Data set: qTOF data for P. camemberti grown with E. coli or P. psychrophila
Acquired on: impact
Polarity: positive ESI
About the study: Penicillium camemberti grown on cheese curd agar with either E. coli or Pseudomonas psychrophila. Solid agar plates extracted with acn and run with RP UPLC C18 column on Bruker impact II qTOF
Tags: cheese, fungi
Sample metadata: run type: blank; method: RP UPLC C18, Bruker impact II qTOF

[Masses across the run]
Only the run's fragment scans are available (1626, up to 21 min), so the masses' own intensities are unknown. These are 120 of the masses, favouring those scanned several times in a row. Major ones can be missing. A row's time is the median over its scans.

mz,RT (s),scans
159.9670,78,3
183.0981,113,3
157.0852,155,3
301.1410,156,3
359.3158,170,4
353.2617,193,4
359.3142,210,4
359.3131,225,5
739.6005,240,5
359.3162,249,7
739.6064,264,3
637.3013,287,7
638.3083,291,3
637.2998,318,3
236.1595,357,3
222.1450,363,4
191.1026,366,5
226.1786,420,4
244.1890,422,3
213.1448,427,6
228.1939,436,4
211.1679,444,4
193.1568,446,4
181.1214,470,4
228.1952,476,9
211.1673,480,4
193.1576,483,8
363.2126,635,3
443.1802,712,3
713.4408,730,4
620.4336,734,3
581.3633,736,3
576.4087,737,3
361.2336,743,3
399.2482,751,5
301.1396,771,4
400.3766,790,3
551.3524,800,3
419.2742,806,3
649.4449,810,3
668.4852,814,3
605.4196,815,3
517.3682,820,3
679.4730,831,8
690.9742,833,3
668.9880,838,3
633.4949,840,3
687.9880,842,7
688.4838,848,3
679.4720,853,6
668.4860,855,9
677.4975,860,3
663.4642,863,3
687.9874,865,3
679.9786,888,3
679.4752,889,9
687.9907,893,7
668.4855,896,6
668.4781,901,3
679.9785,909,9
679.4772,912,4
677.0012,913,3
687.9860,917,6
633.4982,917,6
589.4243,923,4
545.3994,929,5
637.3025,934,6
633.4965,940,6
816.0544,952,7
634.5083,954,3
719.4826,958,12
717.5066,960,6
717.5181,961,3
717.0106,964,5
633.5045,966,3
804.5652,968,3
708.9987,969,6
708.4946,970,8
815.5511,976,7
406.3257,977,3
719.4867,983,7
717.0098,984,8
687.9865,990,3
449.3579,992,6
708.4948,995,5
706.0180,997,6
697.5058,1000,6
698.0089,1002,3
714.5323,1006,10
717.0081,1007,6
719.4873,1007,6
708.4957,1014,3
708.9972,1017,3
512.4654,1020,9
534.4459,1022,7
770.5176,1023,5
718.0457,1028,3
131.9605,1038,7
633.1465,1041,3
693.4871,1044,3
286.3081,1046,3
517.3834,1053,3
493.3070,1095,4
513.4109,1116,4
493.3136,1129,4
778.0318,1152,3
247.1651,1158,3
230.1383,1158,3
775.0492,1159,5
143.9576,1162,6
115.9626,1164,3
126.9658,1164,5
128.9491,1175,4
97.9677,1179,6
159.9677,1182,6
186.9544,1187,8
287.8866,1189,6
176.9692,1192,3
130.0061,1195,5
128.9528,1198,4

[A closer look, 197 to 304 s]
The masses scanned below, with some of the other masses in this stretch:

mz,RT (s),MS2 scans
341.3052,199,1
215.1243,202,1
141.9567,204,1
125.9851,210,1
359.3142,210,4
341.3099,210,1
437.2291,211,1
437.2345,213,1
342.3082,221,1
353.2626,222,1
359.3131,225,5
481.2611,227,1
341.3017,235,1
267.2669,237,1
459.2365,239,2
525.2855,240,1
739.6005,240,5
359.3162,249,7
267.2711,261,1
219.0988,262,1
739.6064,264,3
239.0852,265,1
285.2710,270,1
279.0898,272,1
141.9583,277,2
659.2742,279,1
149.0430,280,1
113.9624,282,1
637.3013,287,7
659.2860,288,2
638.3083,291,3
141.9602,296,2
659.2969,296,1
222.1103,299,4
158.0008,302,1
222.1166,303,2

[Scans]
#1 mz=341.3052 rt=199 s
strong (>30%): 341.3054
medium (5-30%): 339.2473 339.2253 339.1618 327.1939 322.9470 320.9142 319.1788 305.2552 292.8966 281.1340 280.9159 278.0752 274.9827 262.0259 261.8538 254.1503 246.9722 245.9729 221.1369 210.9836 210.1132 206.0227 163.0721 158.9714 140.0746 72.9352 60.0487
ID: The ion is C21H41O3+. This ion alone may not settle the call. Much of the strong signal is not assigned to this ion.

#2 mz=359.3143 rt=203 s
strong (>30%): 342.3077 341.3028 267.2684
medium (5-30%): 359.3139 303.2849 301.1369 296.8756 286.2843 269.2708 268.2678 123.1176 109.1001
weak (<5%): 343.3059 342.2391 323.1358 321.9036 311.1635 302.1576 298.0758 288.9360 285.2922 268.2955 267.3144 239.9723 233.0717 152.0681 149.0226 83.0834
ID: The ion is C21H43O4+.

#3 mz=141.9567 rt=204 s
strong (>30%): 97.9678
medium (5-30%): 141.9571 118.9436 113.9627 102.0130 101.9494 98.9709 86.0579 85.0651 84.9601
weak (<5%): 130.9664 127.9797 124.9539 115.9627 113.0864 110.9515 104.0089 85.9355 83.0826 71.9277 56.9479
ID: Reads as inorganic or metal-containing ion.

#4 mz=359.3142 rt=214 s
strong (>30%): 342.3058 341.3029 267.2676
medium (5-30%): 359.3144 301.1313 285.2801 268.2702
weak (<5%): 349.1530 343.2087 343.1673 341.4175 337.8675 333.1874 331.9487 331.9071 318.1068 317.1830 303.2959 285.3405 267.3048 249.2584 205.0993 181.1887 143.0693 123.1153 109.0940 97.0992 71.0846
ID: The ion is C21H43O4+. This scan alone may not settle the call.

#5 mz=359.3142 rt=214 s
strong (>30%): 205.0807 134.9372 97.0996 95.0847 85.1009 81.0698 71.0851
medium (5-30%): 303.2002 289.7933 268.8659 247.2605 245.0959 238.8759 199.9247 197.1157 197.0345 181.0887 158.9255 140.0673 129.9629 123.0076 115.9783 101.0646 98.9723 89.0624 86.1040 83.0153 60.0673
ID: Best ion formula, uncertain: C21H43O4+. Much of the strong signal is not assigned to this ion.

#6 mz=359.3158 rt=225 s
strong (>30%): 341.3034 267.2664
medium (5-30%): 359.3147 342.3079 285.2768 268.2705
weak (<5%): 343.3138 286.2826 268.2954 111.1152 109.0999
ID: Probably MG 18:0, C21H42O4, as [M+H]+.

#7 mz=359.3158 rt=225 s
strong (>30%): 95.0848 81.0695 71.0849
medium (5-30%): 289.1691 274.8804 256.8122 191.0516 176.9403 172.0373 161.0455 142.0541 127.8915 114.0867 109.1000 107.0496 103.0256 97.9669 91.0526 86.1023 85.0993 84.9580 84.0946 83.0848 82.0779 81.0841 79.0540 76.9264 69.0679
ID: Best ion formula, uncertain: C21H43O4+.
Peaks: 71.0849: C5H11+; 79.0540: C6H7+; 81.0695: C6H9+; 83.0848: C6H11+; 95.0848: C7H11+; 107.0496: C7H7O+

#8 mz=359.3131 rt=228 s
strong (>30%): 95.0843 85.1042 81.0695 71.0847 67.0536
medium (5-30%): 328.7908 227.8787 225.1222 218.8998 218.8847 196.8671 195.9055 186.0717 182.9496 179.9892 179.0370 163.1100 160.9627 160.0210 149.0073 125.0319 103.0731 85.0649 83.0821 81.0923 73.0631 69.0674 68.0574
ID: Best ion formula, uncertain: C21H43O4+. Much of the strong signal is not assigned to this ion.

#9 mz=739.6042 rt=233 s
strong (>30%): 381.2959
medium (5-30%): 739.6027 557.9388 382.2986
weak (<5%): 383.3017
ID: The ion is C42H84NaO8+.

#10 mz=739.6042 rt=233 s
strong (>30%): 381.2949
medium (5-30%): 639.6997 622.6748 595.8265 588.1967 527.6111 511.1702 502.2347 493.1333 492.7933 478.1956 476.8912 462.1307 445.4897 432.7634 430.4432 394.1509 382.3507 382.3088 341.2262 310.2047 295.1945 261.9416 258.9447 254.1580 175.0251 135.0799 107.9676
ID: The ion is C42H84NaO8+. This scan alone may not settle the call. Much of the strong signal is not assigned to this ion.

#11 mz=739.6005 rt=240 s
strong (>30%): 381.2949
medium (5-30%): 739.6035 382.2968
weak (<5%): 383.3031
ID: Best ion formula, uncertain: C42H84NaO8+. This scan alone may not settle the call.

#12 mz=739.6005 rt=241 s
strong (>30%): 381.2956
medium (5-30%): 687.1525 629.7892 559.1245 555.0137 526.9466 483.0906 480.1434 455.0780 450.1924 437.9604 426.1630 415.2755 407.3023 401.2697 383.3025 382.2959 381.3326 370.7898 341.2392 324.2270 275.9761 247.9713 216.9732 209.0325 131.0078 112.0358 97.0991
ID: Best ion formula, uncertain: C42H84NaO8+. This scan alone may not settle the call.

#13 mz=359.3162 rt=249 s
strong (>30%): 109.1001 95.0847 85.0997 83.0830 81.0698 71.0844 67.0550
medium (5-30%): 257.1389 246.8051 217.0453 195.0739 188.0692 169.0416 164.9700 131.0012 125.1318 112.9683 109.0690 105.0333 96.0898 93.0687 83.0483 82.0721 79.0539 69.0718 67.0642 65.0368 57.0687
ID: The ion is C21H43O4+.

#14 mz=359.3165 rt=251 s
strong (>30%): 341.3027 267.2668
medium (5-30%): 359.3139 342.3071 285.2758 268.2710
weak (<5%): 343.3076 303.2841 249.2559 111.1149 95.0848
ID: Probably MG 18:0, C21H42O4, as [M+H]+.

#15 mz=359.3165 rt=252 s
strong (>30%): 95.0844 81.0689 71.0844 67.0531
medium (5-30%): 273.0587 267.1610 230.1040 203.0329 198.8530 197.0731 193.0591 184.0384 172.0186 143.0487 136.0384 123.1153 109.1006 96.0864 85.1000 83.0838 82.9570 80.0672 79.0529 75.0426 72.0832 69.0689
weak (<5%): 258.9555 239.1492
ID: The ion is C21H43O4+.

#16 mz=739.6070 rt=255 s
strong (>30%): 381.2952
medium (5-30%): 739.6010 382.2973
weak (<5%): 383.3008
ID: The ion is C42H84NaO8+.

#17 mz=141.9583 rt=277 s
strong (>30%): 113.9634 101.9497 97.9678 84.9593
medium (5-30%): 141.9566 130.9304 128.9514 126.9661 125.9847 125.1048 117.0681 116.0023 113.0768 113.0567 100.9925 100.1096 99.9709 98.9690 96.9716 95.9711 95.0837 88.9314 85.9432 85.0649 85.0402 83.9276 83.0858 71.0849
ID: Reads as inorganic or metal-containing ion.

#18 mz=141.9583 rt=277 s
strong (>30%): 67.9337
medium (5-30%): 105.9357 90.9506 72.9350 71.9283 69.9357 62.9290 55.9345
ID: Reads as inorganic or metal-containing ion.

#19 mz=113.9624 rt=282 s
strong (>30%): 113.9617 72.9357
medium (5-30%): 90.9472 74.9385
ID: Reads as inorganic or metal-containing ion.

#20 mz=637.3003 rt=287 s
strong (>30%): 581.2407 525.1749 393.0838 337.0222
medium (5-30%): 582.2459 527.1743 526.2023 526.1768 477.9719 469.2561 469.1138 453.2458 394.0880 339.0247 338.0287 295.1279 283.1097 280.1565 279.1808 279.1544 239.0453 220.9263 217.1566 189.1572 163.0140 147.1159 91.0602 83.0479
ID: Likely formula C33H50O8P2 ([M+H]+, ion C33H51O8P2+).

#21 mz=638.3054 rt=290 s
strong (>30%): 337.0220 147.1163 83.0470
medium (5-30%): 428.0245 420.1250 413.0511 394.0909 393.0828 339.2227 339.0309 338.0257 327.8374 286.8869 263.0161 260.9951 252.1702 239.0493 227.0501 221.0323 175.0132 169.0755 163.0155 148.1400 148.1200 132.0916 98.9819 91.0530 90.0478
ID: Best ion formula, uncertain: C33H51O8P2+. The selected precursor is its M+1 isotope peak.

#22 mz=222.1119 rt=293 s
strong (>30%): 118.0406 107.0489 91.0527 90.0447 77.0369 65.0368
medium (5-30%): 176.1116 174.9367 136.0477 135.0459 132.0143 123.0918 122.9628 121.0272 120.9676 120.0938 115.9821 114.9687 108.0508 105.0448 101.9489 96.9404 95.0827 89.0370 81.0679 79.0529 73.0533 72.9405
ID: Best ion formula, uncertain: C12H16NO3+. Much of the strong signal is not assigned to this ion.

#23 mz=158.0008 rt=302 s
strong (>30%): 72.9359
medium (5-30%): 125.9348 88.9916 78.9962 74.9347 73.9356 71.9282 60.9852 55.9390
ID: Reads as inorganic or metal-containing ion.

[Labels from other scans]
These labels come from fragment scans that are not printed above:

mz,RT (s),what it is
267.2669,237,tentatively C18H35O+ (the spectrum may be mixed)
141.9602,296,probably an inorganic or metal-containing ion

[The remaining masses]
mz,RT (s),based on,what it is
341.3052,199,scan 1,probably C21H41O3+ (the spectrum may be mixed)
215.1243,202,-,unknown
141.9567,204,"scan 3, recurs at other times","probably an inorganic or metal-containing ion (perhaps background, or a peak's tail)"
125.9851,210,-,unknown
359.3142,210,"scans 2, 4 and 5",probably C21H43O4+
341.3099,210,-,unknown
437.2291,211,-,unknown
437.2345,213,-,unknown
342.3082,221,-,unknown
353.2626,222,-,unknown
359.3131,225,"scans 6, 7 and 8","likely MG 18:0, C21H42O4 [M+H]+"
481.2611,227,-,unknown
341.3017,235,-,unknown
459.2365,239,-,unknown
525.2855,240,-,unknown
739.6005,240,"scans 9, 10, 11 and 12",probably C42H84NaO8+
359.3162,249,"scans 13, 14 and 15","likely MG 18:0, C21H42O4 [M+H]+"
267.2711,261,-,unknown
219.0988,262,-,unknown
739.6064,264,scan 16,probably C42H84NaO8+
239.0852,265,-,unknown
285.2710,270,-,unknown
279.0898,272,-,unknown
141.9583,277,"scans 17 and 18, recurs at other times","probably an inorganic or metal-containing ion (perhaps background, or a peak's tail)"
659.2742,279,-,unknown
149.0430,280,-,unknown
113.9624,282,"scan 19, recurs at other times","probably an inorganic or metal-containing ion (perhaps background, or a peak's tail)"
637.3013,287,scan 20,probably C33H50O8P2 [M+H]+
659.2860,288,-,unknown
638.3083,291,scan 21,perhaps an isotope peak of C33H51O8P2+
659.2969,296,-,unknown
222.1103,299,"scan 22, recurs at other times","tentatively C12H16NO3+ (the spectrum may be mixed) (perhaps background, or a peak's tail)"
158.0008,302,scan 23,probably an inorganic or metal-containing ion
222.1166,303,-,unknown